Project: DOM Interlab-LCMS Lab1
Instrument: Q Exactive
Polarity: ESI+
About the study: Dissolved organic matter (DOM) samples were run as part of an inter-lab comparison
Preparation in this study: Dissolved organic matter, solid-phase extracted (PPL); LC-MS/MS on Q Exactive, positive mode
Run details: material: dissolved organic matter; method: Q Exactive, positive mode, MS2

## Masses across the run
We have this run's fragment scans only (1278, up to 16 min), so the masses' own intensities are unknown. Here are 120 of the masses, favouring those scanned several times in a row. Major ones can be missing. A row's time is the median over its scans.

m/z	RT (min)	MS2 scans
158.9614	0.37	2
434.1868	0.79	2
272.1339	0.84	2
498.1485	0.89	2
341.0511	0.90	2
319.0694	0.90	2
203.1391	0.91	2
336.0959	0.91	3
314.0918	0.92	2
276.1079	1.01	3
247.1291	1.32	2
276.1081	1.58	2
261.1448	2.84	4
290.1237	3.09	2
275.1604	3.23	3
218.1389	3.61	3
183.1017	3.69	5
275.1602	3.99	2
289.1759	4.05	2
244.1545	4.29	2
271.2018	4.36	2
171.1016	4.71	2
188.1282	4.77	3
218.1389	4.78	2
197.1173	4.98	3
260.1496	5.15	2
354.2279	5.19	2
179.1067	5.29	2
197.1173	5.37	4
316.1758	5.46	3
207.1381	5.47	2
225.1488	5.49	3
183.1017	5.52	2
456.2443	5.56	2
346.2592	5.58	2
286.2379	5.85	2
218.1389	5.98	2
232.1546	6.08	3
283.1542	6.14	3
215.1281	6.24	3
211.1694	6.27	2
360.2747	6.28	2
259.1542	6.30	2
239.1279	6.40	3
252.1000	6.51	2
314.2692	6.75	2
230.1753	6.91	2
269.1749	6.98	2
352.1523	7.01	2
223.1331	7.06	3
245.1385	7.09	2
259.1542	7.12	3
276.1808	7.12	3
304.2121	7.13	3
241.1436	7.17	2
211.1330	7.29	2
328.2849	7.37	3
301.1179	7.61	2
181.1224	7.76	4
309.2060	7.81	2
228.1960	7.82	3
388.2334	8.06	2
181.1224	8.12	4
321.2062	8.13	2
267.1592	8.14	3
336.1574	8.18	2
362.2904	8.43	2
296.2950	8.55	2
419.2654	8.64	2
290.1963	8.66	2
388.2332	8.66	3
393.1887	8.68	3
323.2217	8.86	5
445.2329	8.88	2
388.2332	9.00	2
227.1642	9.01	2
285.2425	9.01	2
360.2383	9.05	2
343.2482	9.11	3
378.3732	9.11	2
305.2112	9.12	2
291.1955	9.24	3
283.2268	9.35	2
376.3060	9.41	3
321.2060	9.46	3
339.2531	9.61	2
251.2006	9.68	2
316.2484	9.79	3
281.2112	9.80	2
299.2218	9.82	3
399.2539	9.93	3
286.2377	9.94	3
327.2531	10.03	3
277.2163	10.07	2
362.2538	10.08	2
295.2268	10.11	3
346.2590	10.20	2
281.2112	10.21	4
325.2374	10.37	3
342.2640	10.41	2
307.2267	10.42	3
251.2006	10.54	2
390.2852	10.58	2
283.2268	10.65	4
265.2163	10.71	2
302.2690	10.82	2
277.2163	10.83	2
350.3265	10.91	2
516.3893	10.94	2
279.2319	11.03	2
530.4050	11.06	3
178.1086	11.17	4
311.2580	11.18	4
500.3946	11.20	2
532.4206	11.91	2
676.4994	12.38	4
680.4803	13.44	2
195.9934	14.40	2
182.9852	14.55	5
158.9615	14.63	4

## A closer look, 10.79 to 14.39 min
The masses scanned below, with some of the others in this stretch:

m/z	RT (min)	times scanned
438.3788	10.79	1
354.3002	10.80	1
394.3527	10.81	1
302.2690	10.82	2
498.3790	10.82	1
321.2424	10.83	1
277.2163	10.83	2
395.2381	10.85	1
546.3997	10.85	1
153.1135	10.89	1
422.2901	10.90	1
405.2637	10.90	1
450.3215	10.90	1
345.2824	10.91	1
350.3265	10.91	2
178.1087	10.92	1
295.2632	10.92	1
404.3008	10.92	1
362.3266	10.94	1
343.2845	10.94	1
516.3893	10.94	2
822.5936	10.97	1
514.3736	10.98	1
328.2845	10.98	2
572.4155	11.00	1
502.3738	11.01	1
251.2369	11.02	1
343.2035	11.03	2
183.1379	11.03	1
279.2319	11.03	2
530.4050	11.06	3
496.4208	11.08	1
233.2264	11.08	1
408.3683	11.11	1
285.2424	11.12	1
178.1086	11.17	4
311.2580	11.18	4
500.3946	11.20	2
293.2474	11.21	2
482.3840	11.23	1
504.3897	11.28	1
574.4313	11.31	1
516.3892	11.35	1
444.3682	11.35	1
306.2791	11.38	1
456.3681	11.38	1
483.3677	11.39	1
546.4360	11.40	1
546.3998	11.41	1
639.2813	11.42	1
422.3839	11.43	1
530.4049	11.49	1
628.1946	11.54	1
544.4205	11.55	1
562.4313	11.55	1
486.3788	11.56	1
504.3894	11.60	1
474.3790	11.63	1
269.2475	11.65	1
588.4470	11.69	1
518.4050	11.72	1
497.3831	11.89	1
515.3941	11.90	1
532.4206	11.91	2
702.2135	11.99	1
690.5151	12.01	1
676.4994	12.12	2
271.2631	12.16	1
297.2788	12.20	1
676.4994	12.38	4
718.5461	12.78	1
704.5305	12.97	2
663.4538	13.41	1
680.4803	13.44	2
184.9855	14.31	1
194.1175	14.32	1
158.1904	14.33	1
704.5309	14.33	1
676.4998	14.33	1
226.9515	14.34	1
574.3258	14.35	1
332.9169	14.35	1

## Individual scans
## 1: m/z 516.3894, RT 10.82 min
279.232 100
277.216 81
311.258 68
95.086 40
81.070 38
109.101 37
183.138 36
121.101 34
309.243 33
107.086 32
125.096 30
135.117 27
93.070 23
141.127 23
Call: Composition C28H54NO7+; not identified further.
Annotated peaks: 311.258 C19H35O3+ | 309.243 C19H33O3+ | 279.232 C18H31O2+ | 277.216 C18H29O2+ | 183.138 C11H19O2+ | 141.127 C9H17O+ | 135.117 C10H15+ | 125.096 C8H13O+ | 109.101 C8H13+ | 107.086 C8H11+ | 95.086 C7H11+ | 93.070 C7H9+ | 81.070 C6H9+

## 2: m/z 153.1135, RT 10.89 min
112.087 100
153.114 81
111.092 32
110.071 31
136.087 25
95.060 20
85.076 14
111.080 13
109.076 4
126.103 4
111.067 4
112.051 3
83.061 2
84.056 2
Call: Composition C7H13N4+; not identified further.
Annotated peaks: 153.114 precursor | 136.087 C7H10N3+ (NH3 lost) | 126.103 C6H12N3+ (HCN lost) | 112.087 C5H10N3+ (C2H3N lost) | 111.092 C6H11N2+ (CH2N2 lost) | 110.071 C5H8N3+ (C2H5N lost) | 109.076 C6H9N2+ (CH4N2 lost) | 95.060 C5H7N2+ (C2H6N2 lost) | 85.076 C4H9N2+ (C3H4N2 lost)

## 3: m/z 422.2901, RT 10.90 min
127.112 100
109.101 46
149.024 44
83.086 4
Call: Ion formula probably C24H40NO5+.
Annotated peaks: 149.024 C8H5O3+ | 127.112 C8H15O+ | 109.101 C8H13+

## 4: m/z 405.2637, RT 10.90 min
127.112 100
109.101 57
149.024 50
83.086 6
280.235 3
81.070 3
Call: C24H37O5+; most likely C24H36O5 as [M+H]+. No structure assigned. Likely class: Benzene and substituted derivatives.
Annotated peaks: 149.024 C8H5O3+ | 127.112 C8H15O+ | 109.101 C8H13+ | 83.086 C6H11+

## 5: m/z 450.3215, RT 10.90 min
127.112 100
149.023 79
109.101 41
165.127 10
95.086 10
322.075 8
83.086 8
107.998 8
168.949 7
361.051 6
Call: Ion formula probably C26H44NO5+. Likely class: Benzene and substituted derivatives.
Annotated peaks: 165.127 C11H17O+ | 149.023 C8H5O3+ | 127.112 C8H15O+ | 109.101 C8H13+ | 95.086 C7H11+ | 83.086 C6H11+

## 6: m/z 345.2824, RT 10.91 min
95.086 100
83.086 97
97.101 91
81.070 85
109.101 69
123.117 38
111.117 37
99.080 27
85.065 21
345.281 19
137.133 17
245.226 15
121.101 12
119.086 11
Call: Level 4: C20H40O2S | [M+H]+.
Annotated peaks: 345.281 precursor | 245.226 C18H29+ | 137.133 C10H17+ | 123.117 C9H15+ | 119.086 C9H11+ | 111.117 C8H15+ | 109.101 C8H13+ | 99.080 C6H11O+ | 97.101 C7H13+ | 95.086 C7H11+ | 85.065 C5H9O+ | 83.086 C6H11+ | 81.070 C6H9+

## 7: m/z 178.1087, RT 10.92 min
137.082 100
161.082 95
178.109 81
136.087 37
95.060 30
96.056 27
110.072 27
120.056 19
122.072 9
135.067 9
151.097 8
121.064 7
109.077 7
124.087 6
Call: Composition C8H12N5+; not identified further.
Annotated peaks: 178.109 precursor | 161.082 C8H9N4+ (NH3 lost) | 151.097 C7H11N4+ (HCN lost) | 137.082 C6H9N4+ (C2H3N lost) | 136.087 C7H10N3+ (CH2N2 lost) | 135.067 C6H7N4+ (C2H5N lost) | 124.087 C6H10N3+ (C2H2N2 lost) | 122.072 C6H8N3+ (C2H4N2 lost) | 120.056 C6H6N3+ (C2H6N2 lost) | 110.072 C5H8N3+ (C3H4N2 lost) | 109.077 C6H9N2+ (C2H3N3 lost) | 96.056 C4H6N3+ (C4H6N2 lost) | 95.060 C5H7N2+ (C3H5N3 lost)

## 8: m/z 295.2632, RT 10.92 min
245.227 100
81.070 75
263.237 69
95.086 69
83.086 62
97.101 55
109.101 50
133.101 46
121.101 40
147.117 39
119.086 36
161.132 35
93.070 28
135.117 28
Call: Composition C19H35O2+; not identified further. Likely class: Fatty Acyls.
Annotated peaks: 263.237 C18H31O+ (CH4O lost) | 245.227 C18H29+ | 161.132 C12H17+ | 147.117 C11H15+ | 135.117 C10H15+ | 133.101 C10H13+ | 119.086 C9H11+ | 109.101 C8H13+ | 97.101 C7H13+ | 95.086 C7H11+ | 93.070 C7H9+ | 83.086 C6H11+ | 81.070 C6H9+

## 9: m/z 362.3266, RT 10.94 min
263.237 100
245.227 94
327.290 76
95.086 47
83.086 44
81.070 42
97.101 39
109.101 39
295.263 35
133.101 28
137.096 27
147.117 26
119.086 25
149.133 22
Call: C20H44NO4+; most likely C20H40O4 as [M+NH4]+. No structure assigned. Likely class: Fatty Acyls.
Annotated peaks: 327.290 C20H39O3+ (H2O + NH3 lost) | 295.263 C19H35O2+ | 263.237 C18H31O+ | 245.227 C18H29+ | 149.133 C11H17+ | 147.117 C11H15+ | 137.096 C9H13O+ | 133.101 C10H13+ | 119.086 C9H11+ | 109.101 C8H13+ | 97.101 C7H13+ | 95.086 C7H11+ | 83.086 C6H11+ | 81.070 C6H9+

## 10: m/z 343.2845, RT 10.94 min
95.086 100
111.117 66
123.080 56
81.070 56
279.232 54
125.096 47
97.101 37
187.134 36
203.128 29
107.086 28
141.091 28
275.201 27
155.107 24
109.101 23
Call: C20H39O4+; most likely C20H38O4 as [M+H]+. No structure assigned.
Annotated peaks: 279.232 C18H31O2+ | 203.128 C10H19O4+ | 187.134 C10H19O3+ | 155.107 C9H15O2+ | 141.091 C8H13O2+ | 125.096 C8H13O+ | 123.080 C8H11O+ | 111.117 C8H15+ | 109.101 C8H13+ | 107.086 C8H11+ | 97.101 C7H13+ | 95.086 C7H11+ | 81.070 C6H9+

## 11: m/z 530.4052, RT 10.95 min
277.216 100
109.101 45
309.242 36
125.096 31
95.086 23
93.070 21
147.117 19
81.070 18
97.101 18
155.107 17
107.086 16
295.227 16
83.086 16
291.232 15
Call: C29H56NO7+; most likely C29H52O7 as [M+NH4]+. No structure assigned.
Annotated peaks: 309.242 C19H33O3+ | 295.227 C18H31O3+ | 291.232 C19H31O2+ | 277.216 C18H29O2+ | 155.107 C9H15O2+ | 147.117 C11H15+ | 125.096 C8H13O+ | 109.101 C8H13+ | 107.086 C8H11+ | 97.101 C7H13+ | 95.086 C7H11+ | 93.070 C7H9+ | 83.086 C6H11+ | 81.070 C6H9+

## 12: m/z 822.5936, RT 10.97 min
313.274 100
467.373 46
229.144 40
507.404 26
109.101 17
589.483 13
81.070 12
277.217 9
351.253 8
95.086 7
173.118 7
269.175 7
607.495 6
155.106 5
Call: C43H84NO13+; most likely C43H80O13 as [M+NH4]+. No structure assigned.
Annotated peaks: 467.373 C28H51O5+ | 351.253 C21H35O4+ | 313.274 C19H37O3+ | 277.217 C18H29O2+ | 269.175 C15H25O4+ | 229.144 C12H21O4+ | 173.118 C9H17O3+ | 155.106 C9H15O2+ | 109.101 C8H13+ | 95.086 C7H11+ | 81.070 C6H9+

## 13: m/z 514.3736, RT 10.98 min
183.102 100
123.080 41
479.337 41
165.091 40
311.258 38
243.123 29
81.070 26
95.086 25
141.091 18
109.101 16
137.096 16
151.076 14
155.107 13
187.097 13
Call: Ion formula probably C28H52NO7+.
Annotated peaks: 479.337 C28H47O6+ (H2O + NH3 lost) | 311.258 C19H35O3+ | 243.123 C12H19O5+ | 187.097 C9H15O4+ | 183.102 C10H15O3+ | 165.091 C10H13O2+ | 155.107 C9H15O2+ | 151.076 C9H11O2+ | 141.091 C8H13O2+ | 137.096 C9H13O+ | 123.080 C8H11O+ | 109.101 C8H13+ | 95.086 C7H11+ | 81.070 C6H9+

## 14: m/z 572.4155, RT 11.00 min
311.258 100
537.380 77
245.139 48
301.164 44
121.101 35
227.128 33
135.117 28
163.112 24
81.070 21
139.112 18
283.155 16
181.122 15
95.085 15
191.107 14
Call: Ion formula probably C31H58NO8+.
Annotated peaks: 537.380 C31H53O7+ (H2O + NH3 lost) | 311.258 C19H35O3+ | 301.164 C15H25O6+ | 283.155 C15H23O5+ | 245.139 C12H21O5+ | 227.128 C12H19O4+ | 191.107 C12H15O2+ | 181.122 C11H17O2+ | 163.112 C11H15O+ | 139.112 C9H15O+ | 135.117 C10H15+ | 95.085 C7H11+ | 81.070 C6H9+

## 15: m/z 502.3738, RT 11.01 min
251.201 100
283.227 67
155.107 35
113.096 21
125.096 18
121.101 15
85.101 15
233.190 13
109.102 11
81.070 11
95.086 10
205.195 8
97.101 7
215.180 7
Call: C27H52NO7+; most likely C27H48O7 as [M+NH4]+. No structure assigned.
Annotated peaks: 283.227 C17H31O3+ | 251.201 C16H27O2+ | 233.190 C16H25O+ | 215.180 C16H23+ | 205.195 C15H25+ | 155.107 C9H15O2+ | 125.096 C8H13O+ | 113.096 C7H13O+ | 109.102 C8H13+ | 97.101 C7H13+ | 95.086 C7H11+ | 85.101 C6H13+ | 81.070 C6H9+

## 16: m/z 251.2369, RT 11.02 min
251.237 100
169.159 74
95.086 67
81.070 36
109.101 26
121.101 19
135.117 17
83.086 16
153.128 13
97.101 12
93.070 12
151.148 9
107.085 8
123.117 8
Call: C17H31O+; most likely C17H30O as [M+H]+. No structure assigned. Likely class: Organooxygen compounds.
Annotated peaks: 251.237 precursor | 169.159 C11H21O+ (C6H10 lost) | 153.128 C10H17O+ (C7H14 lost) | 151.148 C11H19+ | 135.117 C10H15+ | 123.117 C9H15+ | 109.101 C8H13+ | 107.085 C8H11+ | 97.101 C7H13+ | 95.086 C7H11+ | 93.070 C7H9+ | 83.086 C6H11+ | 81.070 C6H9+
Possible structures for C17H30O [M+H]+ (probability): CCCCCCCCC(=O)C=CC1CCCCC1 (in silico) (0.11) | not listed (0.89)

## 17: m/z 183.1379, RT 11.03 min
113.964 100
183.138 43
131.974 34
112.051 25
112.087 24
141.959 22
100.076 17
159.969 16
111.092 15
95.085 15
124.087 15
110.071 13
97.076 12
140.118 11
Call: C11H19O2+; most likely C11H18O2 as [M+H]+. No structure assigned. Some main peaks are unassigned, so the spectrum may be mixed.

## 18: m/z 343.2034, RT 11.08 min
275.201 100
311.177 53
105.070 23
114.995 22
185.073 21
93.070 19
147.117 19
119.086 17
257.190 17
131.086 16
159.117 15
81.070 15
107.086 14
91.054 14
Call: Precursor loses CH4O to 311.177. By mass alone: 159.117 C12H15+, 147.117 C11H15+, 131.086 C10H11+, 119.086 C9H11+, 107.086 C8H11+, 105.070 C8H9+, 93.070 C7H9+, 91.054 C7H7+, 81.070 C6H9+. Candidate ion formulas, none certain: C18H32O4P+, score 0.29. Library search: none.

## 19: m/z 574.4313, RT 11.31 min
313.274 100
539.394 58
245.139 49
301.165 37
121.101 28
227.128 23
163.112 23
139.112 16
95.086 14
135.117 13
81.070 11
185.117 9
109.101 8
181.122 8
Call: Ion formula probably C31H60NO8+.
Annotated peaks: 539.394 C31H55O7+ (H2O + NH3 lost) | 313.274 C19H37O3+ | 301.165 C15H25O6+ | 245.139 C12H21O5+ | 227.128 C12H19O4+ | 185.117 C10H17O3+ | 181.122 C11H17O2+ | 163.112 C11H15O+ | 139.112 C9H15O+ | 135.117 C10H15+ | 109.101 C8H13+ | 95.086 C7H11+ | 81.070 C6H9+

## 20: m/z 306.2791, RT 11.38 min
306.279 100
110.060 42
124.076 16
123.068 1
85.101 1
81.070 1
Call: [M+H]+ of C20H35NO; a weak lead is 4-(tetradecylamino)phenol, CCCCCCCCCCCCCCNc1ccc(O)cc1 or something close to it. Likely class: Organonitrogen compounds.
Annotated peaks: 306.279 precursor | 124.076 C7H10NO+ | 110.060 C6H8NO+

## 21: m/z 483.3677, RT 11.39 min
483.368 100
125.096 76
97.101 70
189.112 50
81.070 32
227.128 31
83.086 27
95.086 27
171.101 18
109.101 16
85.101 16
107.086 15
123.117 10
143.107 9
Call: Ion formula probably C28H51O6+. This ion alone may not settle the call.
Annotated peaks: 483.368 precursor | 227.128 C12H19O4+ | 189.112 C9H17O4+ | 171.101 C9H15O3+ | 143.107 C8H15O2+ | 125.096 C8H13O+ | 123.117 C9H15+ | 109.101 C8H13+ | 107.086 C8H11+ | 97.101 C7H13+ | 95.086 C7H11+ | 85.101 C6H13+ | 83.086 C6H11+ | 81.070 C6H9+

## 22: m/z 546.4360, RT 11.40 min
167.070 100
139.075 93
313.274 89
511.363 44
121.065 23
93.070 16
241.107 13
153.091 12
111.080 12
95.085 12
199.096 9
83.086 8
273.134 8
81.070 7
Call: Ion formula probably C30H60NO7+.
Annotated peaks: 313.274 C19H37O3+ | 273.134 C13H21O6+ | 241.107 C12H17O5+ | 199.096 C10H15O4+ | 167.070 C9H11O3+ | 153.091 C9H13O2+ | 139.075 C8H11O2+ | 121.065 C8H9O+ | 111.080 C7H11O+ | 95.085 C7H11+ | 93.070 C7H9+ | 83.086 C6H11+ | 81.070 C6H9+
Possible structures for C30H56O7 [M+NH4]+ (probability): Cryptocaryol A, CCCCCCCCCCCCCCCC(O)CC(O)CC(O)CC(O)CC(O)CC1CC=CC(=O)O1 (0.38) | not listed (0.62)

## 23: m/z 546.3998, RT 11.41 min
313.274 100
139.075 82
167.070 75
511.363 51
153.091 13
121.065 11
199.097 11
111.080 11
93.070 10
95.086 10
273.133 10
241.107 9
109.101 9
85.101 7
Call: Ion formula probably C29H56NO8+.
Annotated peaks: 511.363 C29H51O7+ (H2O + NH3 lost) | 313.274 C19H37O3+ | 273.133 C13H21O6+ | 241.107 C12H17O5+ | 199.097 C10H15O4+ | 167.070 C9H11O3+ | 153.091 C9H13O2+ | 139.075 C8H11O2+ | 121.065 C8H9O+ | 111.080 C7H11O+ | 109.101 C8H13+ | 95.086 C7H11+ | 93.070 C7H9+ | 85.101 C6H13+

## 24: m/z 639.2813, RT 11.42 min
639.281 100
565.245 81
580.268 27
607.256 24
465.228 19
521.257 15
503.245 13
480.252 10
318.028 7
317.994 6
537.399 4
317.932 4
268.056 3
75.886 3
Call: Ion formula probably C36H39N4O7+.
Annotated peaks: 639.281 precursor | 607.256 C35H35N4O6+ (CH4O lost) | 565.245 C33H33N4O5+ (C3H6O2 lost) | 503.245 C32H31N4O2+

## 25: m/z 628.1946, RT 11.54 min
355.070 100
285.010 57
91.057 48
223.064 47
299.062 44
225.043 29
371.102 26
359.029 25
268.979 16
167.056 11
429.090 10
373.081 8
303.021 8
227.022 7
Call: Likely siloxane background ion.

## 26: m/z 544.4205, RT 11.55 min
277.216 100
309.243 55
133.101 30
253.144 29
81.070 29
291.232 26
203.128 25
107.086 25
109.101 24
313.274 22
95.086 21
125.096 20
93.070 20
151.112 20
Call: Ion formula probably C30H58NO7+.
Annotated peaks: 313.274 C19H37O3+ | 309.243 C19H33O3+ | 291.232 C19H31O2+ | 277.216 C18H29O2+ | 253.144 C14H21O4+ | 203.128 C10H19O4+ | 151.112 C10H15O+ | 133.101 C10H13+ | 125.096 C8H13O+ | 109.101 C8H13+ | 107.086 C8H11+ | 95.086 C7H11+ | 93.070 C7H9+ | 81.070 C6H9+

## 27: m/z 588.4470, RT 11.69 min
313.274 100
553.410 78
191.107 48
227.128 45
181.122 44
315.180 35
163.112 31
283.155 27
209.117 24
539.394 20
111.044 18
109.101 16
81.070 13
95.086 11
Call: [M+NH4]+ of C32H58O8; a weak lead is CCCCCCCCCCCC(=O)OCC(COC(=O)CCCCCCCCCCC)OC(=O)CCC(=O)OC or something close to it.
Annotated peaks: 553.410 C32H57O7+ (H2O + NH3 lost) | 539.394 C31H55O7+ | 315.180 C16H27O6+ | 313.274 C19H37O3+ | 283.155 C15H23O5+ | 227.128 C12H19O4+ | 209.117 C12H17O3+ | 191.107 C12H15O2+ | 181.122 C11H17O2+ | 163.112 C11H15O+ | 111.044 C6H7O2+ | 109.101 C8H13+ | 95.086 C7H11+ | 81.070 C6H9+

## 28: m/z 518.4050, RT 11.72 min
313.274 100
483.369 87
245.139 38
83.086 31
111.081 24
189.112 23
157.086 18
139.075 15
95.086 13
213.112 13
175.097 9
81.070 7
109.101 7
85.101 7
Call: Ion formula probably C28H56NO7+.
Annotated peaks: 483.369 C28H51O6+ (H2O + NH3 lost) | 313.274 C19H37O3+ | 245.139 C12H21O5+ | 213.112 C11H17O4+ | 189.112 C9H17O4+ | 175.097 C8H15O4+ | 157.086 C8H13O3+ | 139.075 C8H11O2+ | 111.081 C7H11O+ | 109.101 C8H13+ | 95.086 C7H11+ | 85.101 C6H13+ | 83.086 C6H11+ | 81.070 C6H9+

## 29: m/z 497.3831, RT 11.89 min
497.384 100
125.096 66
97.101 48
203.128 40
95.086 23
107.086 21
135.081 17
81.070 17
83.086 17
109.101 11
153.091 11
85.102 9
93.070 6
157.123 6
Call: Ion formula probably C29H53O6+.
Annotated peaks: 497.384 precursor | 203.128 C10H19O4+ | 157.123 C9H17O2+ | 153.091 C9H13O2+ | 135.081 C9H11O+ | 125.096 C8H13O+ | 109.101 C8H13+ | 107.086 C8H11+ | 97.101 C7H13+ | 95.086 C7H11+ | 93.070 C7H9+ | 85.102 C6H13+ | 83.086 C6H11+ | 81.070 C6H9+

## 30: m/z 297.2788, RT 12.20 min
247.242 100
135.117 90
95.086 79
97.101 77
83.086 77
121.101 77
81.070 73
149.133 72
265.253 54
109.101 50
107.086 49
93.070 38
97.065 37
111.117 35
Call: C19H37O2+; most likely C19H36O2 as [M+H]+. No structure assigned. Likely class: Fatty Acyls.
Annotated peaks: 265.253 C18H33O+ (CH4O lost) | 247.242 C18H31+ | 149.133 C11H17+ | 135.117 C10H15+ | 111.117 C8H15+ | 109.101 C8H13+ | 107.086 C8H11+ | 97.101 C7H13+ | 97.065 C6H9O+ | 95.086 C7H11+ | 93.070 C7H9+ | 83.086 C6H11+ | 81.070 C6H9+

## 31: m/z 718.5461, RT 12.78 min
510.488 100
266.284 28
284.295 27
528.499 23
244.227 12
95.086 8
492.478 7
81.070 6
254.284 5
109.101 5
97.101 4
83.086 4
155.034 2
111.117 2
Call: C39H76NO10+; most likely C39H75NO10 as [M+H]+. No structure assigned. Likely class: Sphingolipids.
Annotated peaks: 528.499 C32H66NO4+ | 510.488 C32H64NO3+ | 492.478 C32H62NO2+ | 284.295 C18H38NO+ | 266.284 C18H36N+ | 254.284 C17H36N+ | 244.227 C14H30NO2+ | 109.101 C8H13+ | 97.101 C7H13+ | 95.086 C7H11+ | 81.070 C6H9+
Possible structures for C39H75NO10 [M+H]+ (probability): CCCCCCCCCCCCCCCC(O)C(COC1OC(C(=O)OC)C(O)C(O)C1O)NC(=O)C(O)CCCCCCCCCCCC (0.16) | not listed (0.84)

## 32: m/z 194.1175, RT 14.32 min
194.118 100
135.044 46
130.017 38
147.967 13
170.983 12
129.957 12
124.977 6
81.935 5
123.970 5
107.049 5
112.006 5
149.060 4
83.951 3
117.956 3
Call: Ion formula probably C11H16NO2+.

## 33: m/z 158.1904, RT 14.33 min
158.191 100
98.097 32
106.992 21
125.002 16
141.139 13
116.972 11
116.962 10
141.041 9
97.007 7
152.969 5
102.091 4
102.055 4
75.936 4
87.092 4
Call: Ion formula probably C10H24N+.

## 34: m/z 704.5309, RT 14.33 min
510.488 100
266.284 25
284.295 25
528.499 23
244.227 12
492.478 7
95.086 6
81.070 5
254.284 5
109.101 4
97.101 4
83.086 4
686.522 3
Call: [M+H]+ of C38H73NO10; a weak lead is Alpha-Galactouronosylceramide II, CCCCCCCCCCCCCCCC(O)C(COC1OC(C(=O)O)C(O)C(O)C1O)NC(=O)C(O)CCCCCCCCCCCC or something close to it. Likely class: Sphingolipids.
Annotated peaks: 528.499 C32H66NO4+ | 510.488 C32H64NO3+ | 492.478 C32H62NO2+ | 284.295 C18H38NO+ | 266.284 C18H36N+ | 254.284 C17H36N+ | 244.227 C14H30NO2+ | 109.101 C8H13+ | 95.086 C7H11+ | 81.070 C6H9+
Possible structures for C38H73NO10 [M+H]+ (probability): Alpha-Galactouronosylceramide II, CCCCCCCCCCCCCCCC(O)C(COC1OC(C(=O)O)C(O)C(O)C1O)NC(=O)C(O)CCCCCCCCCCCC (0.40) | not listed (0.60)

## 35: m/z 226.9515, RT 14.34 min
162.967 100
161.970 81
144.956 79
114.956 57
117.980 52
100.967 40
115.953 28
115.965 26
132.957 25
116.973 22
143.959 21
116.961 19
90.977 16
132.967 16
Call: Likely salt cluster ion.

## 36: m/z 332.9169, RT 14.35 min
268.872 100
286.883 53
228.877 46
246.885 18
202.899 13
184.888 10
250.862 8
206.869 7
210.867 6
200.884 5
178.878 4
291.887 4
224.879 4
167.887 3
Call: Likely inorganic or metal-containing ion.

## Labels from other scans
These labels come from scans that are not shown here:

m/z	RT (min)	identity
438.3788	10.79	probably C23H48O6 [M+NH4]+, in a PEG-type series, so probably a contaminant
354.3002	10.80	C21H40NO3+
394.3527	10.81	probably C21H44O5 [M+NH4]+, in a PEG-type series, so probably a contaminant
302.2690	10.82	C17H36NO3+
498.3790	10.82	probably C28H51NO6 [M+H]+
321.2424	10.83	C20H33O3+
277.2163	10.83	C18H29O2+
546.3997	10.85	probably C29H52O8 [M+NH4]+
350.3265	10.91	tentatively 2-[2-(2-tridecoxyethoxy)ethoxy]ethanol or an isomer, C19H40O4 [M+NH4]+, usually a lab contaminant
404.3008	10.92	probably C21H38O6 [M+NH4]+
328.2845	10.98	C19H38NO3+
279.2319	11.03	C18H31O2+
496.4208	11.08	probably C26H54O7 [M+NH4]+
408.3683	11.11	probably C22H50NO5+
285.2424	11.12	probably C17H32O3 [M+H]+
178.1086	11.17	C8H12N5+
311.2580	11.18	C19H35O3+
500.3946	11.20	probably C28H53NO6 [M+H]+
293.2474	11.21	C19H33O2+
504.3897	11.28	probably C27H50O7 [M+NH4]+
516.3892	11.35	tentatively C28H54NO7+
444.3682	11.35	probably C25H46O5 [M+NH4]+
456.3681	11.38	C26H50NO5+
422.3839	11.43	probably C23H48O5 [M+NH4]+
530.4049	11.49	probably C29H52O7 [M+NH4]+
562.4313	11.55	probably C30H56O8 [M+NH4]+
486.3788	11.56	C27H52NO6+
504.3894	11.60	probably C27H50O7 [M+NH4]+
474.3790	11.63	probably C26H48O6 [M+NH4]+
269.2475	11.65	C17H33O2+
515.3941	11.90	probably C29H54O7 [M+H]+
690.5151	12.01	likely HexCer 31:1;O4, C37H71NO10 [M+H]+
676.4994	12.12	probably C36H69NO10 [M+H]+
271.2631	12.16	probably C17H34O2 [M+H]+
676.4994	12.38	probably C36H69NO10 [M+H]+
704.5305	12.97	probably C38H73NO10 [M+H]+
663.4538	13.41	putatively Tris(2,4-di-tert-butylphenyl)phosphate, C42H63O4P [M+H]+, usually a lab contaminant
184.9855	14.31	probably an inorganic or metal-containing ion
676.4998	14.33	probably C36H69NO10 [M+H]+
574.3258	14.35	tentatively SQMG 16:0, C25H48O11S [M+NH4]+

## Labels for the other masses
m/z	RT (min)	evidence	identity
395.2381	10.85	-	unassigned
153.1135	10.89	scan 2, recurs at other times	C7H13N4+ (perhaps background, or a peak's tail)
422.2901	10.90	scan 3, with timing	probably [M+NH4]+ of the molecule that gives 405.2637 (C24H36O5)
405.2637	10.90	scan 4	probably C24H36O5 [M+H]+
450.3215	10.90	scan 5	tentatively C26H44NO5+
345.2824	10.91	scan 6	probably C20H40O2S [M+H]+
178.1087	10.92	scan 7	C8H12N5+
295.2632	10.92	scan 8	C19H35O2+
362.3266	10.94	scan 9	probably C20H40O4 [M+NH4]+
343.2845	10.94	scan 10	probably C20H38O4 [M+H]+
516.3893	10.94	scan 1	C28H54NO7+
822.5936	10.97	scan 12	probably C43H80O13 [M+NH4]+
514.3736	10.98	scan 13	tentatively C28H52NO7+
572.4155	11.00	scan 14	tentatively C31H58NO8+
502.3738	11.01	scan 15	probably C27H48O7 [M+NH4]+
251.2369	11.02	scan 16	probably C17H30O [M+H]+
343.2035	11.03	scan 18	unassigned
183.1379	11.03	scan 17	probably C11H18O2 [M+H]+ (the spectrum may be mixed)
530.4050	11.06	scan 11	probably C29H52O7 [M+NH4]+
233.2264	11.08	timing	probably [M+H-H2O]+ of the molecule that gives 251.2369 (C17H30O)
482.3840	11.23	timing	probably [M+H-H2O]+ of the molecule that gives 500.3946 (C28H53NO6)
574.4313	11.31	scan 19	tentatively C31H60NO8+
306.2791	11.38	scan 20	tentatively 4-(tetradecylamino)phenol or an isomer, C20H35NO [M+H]+
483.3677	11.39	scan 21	tentatively C28H51O6+
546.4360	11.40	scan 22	tentatively C30H60NO7+
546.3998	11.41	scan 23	tentatively C29H56NO8+
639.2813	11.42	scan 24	tentatively C36H39N4O7+
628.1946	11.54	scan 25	probably a siloxane background ion
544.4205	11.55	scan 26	tentatively C30H58NO7+
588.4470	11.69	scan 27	tentatively CCCCCCCCCCCC(=O)OCC(COC(=O)CCCCCCCCCCC)OC(=O)CCC(=O)OC or an isomer, C32H58O8 [M+NH4]+
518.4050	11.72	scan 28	tentatively C28H56NO7+
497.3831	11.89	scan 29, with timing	probably [M+H-H2O]+ of the molecule that gives 515.3941 (C29H54O7)
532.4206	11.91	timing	probably [M+NH4]+ of the molecule that gives 515.3941 (C29H54O7)
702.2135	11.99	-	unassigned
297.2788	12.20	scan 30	probably C19H36O2 [M+H]+
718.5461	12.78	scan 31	probably C39H75NO10 [M+H]+
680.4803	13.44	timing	probably [M+NH4]+ of the molecule that gives 663.4538 (putatively Tris(2,4-di-tert-butylphenyl)phosphate), usually a lab contaminant
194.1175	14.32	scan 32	tentatively C11H16NO2+
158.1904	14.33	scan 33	tentatively C10H24N+
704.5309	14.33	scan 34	tentatively Alpha-Galactouronosylceramide II or an isomer, C38H73NO10 [M+H]+
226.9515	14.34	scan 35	probably a salt cluster ion
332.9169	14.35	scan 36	probably an inorganic or metal-containing ion

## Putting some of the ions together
- At 10.90 min, 2 masses probably come from one molecule, C24H36O5: 405.2637 [M+H]+ and 422.2901 [M+NH4]+.
- At 11.02 min, 2 masses probably come from one molecule, C17H30O: 251.2369 [M+H]+ and 233.2264 [M+H-H2O]+.
- At 11.20 min, 2 masses probably come from one molecule, C28H53NO6: 500.3946 [M+H]+ and 482.3840 [M+H-H2O]+.
- At 11.90 min, 3 masses probably come from one molecule, C29H54O7: 515.3941 [M+H]+, 532.4206 [M+NH4]+ and 497.3831 [M+H-H2O]+.
- At 13.41 min, 2 masses probably come from one molecule, putatively Tris(2,4-di-tert-butylphenyl)phosphate (C42H63O4P), usually a lab contaminant: 663.4538 [M+H]+ and 680.4803 [M+NH4]+.